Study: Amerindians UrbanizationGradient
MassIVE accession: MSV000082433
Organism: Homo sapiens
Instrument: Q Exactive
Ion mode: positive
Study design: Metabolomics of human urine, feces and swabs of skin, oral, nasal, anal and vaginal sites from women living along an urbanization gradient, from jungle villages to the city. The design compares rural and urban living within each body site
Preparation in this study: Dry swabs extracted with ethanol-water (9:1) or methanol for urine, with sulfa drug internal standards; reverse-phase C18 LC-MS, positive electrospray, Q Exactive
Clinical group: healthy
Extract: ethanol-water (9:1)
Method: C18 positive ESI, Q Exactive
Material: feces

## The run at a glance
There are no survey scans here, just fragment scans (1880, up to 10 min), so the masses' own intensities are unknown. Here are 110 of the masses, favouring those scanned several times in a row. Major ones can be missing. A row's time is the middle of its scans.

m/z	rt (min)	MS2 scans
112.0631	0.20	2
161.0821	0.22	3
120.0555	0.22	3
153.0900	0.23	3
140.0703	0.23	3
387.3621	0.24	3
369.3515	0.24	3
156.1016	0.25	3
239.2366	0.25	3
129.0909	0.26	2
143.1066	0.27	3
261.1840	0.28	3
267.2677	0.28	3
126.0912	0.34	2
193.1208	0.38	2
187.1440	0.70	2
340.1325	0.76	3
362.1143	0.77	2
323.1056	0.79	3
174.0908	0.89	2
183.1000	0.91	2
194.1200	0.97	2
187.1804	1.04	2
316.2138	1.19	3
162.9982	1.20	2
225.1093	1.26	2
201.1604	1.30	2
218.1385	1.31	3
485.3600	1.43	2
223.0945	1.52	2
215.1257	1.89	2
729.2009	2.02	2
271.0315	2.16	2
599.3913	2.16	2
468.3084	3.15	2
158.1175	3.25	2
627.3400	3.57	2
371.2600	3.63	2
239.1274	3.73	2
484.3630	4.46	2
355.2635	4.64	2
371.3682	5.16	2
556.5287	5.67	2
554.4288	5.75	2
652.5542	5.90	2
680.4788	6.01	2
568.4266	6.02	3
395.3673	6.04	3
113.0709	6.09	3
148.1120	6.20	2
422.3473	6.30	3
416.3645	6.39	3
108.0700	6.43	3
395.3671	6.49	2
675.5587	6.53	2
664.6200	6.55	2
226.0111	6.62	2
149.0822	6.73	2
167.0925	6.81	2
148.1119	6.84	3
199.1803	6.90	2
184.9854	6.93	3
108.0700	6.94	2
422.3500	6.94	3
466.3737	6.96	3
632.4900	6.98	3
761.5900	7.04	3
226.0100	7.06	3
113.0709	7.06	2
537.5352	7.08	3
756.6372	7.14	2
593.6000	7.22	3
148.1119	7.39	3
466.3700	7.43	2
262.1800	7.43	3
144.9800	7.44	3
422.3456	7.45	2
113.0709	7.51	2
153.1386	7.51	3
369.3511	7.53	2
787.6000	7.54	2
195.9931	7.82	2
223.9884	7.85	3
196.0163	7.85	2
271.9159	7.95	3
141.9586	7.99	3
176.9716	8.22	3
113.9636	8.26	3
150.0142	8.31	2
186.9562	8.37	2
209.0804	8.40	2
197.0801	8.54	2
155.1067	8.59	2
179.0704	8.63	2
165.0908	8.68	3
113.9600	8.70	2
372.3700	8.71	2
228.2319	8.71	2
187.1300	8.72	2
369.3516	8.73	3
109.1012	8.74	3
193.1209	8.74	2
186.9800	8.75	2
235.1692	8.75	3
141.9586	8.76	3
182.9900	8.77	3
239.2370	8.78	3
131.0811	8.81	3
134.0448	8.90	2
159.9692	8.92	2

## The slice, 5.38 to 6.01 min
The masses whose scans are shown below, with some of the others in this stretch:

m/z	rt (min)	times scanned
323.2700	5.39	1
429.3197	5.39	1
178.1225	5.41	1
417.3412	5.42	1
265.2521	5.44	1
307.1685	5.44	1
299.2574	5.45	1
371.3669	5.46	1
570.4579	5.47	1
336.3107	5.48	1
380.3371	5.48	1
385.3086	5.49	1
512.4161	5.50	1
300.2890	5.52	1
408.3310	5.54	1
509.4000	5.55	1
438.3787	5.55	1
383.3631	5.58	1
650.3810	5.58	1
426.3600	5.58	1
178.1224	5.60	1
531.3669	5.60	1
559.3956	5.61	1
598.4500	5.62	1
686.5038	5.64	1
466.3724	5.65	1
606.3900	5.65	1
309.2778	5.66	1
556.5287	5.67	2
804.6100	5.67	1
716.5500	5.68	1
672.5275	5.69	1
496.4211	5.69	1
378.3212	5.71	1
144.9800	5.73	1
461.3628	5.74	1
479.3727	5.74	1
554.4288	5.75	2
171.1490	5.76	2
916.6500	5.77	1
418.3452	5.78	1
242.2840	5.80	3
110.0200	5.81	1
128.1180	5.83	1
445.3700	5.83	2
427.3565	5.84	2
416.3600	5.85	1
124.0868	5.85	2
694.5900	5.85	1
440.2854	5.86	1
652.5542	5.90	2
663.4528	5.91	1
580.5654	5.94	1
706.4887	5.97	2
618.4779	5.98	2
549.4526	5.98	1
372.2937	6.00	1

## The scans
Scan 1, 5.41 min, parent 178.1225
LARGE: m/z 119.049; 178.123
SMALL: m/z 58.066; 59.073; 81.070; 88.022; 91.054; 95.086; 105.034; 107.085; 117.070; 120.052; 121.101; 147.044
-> Assigned product ions: 119.049 C8H7O+, 105.034 C7H5O+, 91.054 C7H7+, 58.066 C3H8N+. The ion is C11H16NO+. Confidence 1.00.
Candidates for C11H16NO [M]+, with the chance of each:
- (3-formylphenyl)methyl-trimethylazanium, C[N+](C)(C)Cc1cccc(C=O)c1 (0.31)
- (2-formylphenyl)methyl-trimethylazanium, C[N+](C)(C)Cc1ccccc1C=O (0.27)
- trimethyl(phenacyl)azanium, C[N+](C)(C)CC(=O)c1ccccc1 (0.16)
- (4-formylphenyl)methyl-trimethylazanium, C[N+](C)(C)Cc1ccc(C=O)cc1 (0.04)
- something else (0.22)

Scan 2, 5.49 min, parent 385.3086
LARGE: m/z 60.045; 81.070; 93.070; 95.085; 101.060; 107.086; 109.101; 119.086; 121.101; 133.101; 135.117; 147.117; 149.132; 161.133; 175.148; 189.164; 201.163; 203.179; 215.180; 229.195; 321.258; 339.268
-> Losses from the precursor: C2H6O to 339.268. Fragments with one fitting formula: 135.117 C10H15+, 109.101 C8H13+, 107.086 C8H11+, 95.085 C7H11+, 81.070 C6H9+. No confident formula. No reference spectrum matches.

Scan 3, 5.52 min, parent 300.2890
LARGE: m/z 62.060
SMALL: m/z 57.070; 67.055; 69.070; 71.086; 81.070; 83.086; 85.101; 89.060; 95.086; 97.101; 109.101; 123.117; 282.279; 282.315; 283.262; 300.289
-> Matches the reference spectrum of Palmitoylethanolamide. Formula C18H37NO2, ion [M+H]+, structure CCCCCCCCCCCCCCCC(=O)NCCO. The spectrum does not place double bonds or branches.

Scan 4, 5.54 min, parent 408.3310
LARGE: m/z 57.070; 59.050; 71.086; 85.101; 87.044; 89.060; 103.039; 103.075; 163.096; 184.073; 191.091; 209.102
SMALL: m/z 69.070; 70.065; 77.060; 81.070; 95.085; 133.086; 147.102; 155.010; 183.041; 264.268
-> Likely formula C21H42O6 ([M+NH4]+, ion C21H46NO6+). Confidence 0.96.

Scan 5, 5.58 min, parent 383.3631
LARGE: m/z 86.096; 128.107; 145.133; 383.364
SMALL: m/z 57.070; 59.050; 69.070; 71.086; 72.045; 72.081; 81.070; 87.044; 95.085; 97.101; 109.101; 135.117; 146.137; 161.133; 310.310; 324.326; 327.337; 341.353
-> Likely formula C23H46N2O2 ([M+H]+, ion C23H47N2O2+). Confidence 0.96.
Candidates for C23H46N2O2 [M+H]+, with the chance of each:
- CCCCCCCCCCCCCCCC(=O)NCCCCCNC(C)=O (in silico) (0.19)
- something else (0.81)

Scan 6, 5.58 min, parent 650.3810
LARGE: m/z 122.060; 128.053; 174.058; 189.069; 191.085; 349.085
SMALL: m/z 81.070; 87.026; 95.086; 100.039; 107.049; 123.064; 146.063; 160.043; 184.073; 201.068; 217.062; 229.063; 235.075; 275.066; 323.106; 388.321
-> Fragments: 174.058 C7H12NO2S+, 122.060 C7H8NO+. Best ion formula, uncertain: C34H56N3O7S+. Confidence 0.58.

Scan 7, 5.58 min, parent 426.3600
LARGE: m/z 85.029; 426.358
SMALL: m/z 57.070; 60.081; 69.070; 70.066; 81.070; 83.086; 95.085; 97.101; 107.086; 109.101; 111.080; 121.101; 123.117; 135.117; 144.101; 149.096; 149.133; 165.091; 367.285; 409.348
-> The ion is C25H48NO4+. Confidence 1.00.

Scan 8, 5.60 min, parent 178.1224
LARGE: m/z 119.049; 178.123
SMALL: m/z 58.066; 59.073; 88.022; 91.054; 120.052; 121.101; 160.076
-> The ion is C11H16NO+. Confidence 1.00.
Candidates for C11H16NO [M]+, with the chance of each:
- (3-formylphenyl)methyl-trimethylazanium, C[N+](C)(C)Cc1cccc(C=O)c1 (0.31)
- (2-formylphenyl)methyl-trimethylazanium, C[N+](C)(C)Cc1ccccc1C=O (0.27)
- trimethyl(phenacyl)azanium, C[N+](C)(C)CC(=O)c1ccccc1 (0.16)
- (4-formylphenyl)methyl-trimethylazanium, C[N+](C)(C)Cc1ccc(C=O)cc1 (0.04)
- something else (0.22)

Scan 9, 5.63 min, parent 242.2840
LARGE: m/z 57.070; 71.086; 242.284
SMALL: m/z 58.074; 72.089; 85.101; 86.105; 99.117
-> The ion is C16H36N+. Confidence 1.00.

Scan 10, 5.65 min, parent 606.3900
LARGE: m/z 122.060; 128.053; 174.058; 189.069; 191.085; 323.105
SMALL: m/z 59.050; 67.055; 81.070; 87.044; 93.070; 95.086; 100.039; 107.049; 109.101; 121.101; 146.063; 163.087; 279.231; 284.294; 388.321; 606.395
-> Likely formula C33H55N3O5S ([M+H]+, ion C33H56N3O5S+). Confidence 0.89.
Candidates for C33H55N3O5S [M+H]+, with the chance of each:
- CCCCCCCCCCCCCCCCCC(=O)NC(C(=O)NCC1NC(C(=O)O)C(C)(C)S1)c1ccc(O)cc1 (in silico) (0.14)
- CCCCCCCCCCCCCCCCCC(=O)Oc1ccc(C(N)C(=O)NCC2NC(C(=O)O)C(C)(C)S2)cc1 (in silico) (0.03)
- something else (0.83)

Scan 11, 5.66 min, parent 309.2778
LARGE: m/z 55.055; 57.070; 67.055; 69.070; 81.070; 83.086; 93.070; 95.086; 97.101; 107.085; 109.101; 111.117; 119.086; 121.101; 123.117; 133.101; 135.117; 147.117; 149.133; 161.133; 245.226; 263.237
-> Fragment formulas: 95.086 C7H11+, 69.070 C5H9+. Likely formula C20H36O2 ([M+H]+, ion C20H37O2+). Confidence 0.70.

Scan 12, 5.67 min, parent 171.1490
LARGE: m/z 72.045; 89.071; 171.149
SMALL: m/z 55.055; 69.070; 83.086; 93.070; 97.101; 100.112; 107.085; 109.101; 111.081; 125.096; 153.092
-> Likely formula C9H18N2O ([M+H]+, ion C9H19N2O+). Confidence 0.89.
Candidates for C9H18N2O [M+H]+, with the chance of each:
- 3-Cyclohexyl-1,1-dimethylurea, CN(C)C(=O)NC1CCCCC1 (0.28)
- something else (0.72)

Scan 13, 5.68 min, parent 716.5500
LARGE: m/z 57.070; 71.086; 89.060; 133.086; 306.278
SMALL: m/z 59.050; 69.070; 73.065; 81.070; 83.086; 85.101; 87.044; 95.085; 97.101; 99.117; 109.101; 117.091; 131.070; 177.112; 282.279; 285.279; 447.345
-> The ion is C36H78NO12+. Confidence 0.99.

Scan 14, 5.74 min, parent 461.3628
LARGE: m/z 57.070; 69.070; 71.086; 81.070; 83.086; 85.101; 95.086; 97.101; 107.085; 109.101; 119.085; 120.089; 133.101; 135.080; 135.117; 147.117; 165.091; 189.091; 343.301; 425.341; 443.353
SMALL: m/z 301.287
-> Assigned ions: 443.353 C29H47O3+, 119.085 C9H11+, 81.070 C6H9+. The ion is C29H49O4+. Confidence 0.99.

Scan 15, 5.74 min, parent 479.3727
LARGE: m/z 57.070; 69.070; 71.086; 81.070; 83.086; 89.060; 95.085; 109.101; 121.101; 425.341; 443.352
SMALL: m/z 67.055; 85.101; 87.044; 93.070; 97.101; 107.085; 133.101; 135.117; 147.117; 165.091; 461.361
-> Likely formula C29H50O5 ([M+H]+, ion C29H51O5+). Confidence 0.86.

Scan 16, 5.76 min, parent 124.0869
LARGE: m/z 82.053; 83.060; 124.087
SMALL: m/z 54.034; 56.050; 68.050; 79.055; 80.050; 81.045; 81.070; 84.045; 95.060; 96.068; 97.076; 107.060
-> The ion is C6H10N3+. Confidence 1.00.

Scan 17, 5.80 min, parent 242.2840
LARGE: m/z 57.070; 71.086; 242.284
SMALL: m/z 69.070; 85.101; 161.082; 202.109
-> The ion is C16H36N+. Confidence 1.00.

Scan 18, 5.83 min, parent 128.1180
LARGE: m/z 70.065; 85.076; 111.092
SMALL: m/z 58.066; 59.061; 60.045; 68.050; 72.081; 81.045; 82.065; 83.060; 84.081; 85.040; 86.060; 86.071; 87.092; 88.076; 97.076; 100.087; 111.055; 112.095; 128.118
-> The ion is C6H14N3+. Confidence 1.00.
Candidates for C6H13N3 [M+H]+, with the chance of each:
- 2-(2-methyl-4,5-dihydroimidazol-1-yl)ethanamine, CC1=NCCN1CCN (0.10)
- something else (0.90)

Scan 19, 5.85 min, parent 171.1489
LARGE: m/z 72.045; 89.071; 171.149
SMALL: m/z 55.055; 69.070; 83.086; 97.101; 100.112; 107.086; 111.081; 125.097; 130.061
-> Assigned product ions: 89.071 C3H9N2O+, 83.086 C6H11+, 72.045 C3H6NO+, 55.055 C4H7+. Likely formula C9H18N2O ([M+H]+, ion C9H19N2O+). Confidence 0.90.
Candidates for C9H18N2O [M+H]+, with the chance of each:
- 3-Cyclohexyl-1,1-dimethylurea, CN(C)C(=O)NC1CCCCC1 (0.28)
- something else (0.72)

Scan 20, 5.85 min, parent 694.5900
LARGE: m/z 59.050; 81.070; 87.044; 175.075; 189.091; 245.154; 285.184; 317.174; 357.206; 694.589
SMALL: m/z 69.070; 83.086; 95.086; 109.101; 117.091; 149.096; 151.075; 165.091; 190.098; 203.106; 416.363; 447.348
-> Fragments with one fitting formula: 95.086 C7H11+, 87.044 C4H7O2+, 81.070 C6H9+, 69.070 C5H9+, 59.050 C3H7O+. Tentative formulas, best first: C42H81NO4P+, score 0.25. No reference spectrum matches.

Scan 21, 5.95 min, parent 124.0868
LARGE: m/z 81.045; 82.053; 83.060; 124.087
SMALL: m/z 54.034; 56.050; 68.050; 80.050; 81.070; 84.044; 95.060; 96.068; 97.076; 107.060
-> The ion is C6H10N3+. Confidence 1.00.

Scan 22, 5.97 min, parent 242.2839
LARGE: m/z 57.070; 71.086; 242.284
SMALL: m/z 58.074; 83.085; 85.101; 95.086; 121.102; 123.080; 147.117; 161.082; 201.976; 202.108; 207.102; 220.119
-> The ion is C16H36N+. Confidence 1.00.

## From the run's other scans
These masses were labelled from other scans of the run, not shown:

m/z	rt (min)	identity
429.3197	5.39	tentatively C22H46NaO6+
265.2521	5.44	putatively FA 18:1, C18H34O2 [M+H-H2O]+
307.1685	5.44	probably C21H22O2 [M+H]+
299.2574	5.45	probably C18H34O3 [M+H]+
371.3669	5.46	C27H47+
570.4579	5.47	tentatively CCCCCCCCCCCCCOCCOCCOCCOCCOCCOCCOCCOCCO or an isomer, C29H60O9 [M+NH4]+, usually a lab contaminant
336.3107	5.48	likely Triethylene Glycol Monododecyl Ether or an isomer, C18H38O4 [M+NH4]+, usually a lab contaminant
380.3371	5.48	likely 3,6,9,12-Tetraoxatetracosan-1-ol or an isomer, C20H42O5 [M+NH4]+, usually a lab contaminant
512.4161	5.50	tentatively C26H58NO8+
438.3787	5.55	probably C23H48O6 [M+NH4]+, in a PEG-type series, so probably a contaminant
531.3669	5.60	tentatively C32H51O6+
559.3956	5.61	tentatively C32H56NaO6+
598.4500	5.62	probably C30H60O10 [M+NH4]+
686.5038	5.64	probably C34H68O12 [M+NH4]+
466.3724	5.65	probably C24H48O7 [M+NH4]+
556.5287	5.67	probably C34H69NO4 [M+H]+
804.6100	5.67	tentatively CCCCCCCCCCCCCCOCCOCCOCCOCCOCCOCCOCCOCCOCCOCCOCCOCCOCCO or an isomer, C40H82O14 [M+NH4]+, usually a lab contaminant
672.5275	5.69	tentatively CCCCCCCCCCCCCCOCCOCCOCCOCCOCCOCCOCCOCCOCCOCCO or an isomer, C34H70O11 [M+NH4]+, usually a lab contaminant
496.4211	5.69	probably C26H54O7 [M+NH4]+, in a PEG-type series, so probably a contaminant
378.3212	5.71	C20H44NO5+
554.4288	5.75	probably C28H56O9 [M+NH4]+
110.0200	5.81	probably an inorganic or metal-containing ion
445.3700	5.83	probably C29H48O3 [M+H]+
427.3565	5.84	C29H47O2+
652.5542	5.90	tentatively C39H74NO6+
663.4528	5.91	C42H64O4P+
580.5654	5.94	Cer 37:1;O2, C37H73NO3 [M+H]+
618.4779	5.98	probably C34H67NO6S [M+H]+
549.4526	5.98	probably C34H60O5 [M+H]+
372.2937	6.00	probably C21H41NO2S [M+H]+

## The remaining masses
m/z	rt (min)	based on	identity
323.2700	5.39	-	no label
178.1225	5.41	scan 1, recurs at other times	C11H16NO+ (perhaps background, or a peak's tail)
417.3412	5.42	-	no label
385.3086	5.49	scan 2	no label
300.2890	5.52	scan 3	putatively Palmitoylethanolamide or an isomer, C18H37NO2 [M+H]+
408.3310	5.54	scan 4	probably C21H42O6 [M+NH4]+
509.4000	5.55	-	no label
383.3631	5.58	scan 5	probably C23H46N2O2 [M+H]+
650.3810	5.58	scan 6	tentatively C34H56N3O7S+
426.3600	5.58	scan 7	C25H48NO4+
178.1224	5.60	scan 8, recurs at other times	C11H16NO+ (perhaps background, or a peak's tail)
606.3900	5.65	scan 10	probably C33H55N3O5S [M+H]+
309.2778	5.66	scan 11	probably C20H36O2 [M+H]+
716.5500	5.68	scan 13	C36H78NO12+
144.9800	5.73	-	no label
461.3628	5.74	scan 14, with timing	probably [M+H-H2O]+ of the molecule that gives 479.3727 (C29H50O5)
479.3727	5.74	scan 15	probably C29H50O5 [M+H]+
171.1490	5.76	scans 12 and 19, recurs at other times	probably C9H18N2O [M+H]+ (perhaps background, or a peak's tail)
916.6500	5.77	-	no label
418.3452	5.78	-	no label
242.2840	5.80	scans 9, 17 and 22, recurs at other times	C16H36N+ (perhaps background, or a peak's tail)
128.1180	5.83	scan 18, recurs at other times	C6H14N3+ (perhaps background, or a peak's tail)
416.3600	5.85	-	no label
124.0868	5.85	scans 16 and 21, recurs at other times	C6H10N3+ (perhaps background, or a peak's tail)
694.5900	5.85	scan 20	no label
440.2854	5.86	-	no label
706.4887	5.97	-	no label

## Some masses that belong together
- At 5.74 min, 2 masses probably come from one molecule, C29H50O5: 479.3727 [M+H]+ and 461.3628 [M+H-H2O]+.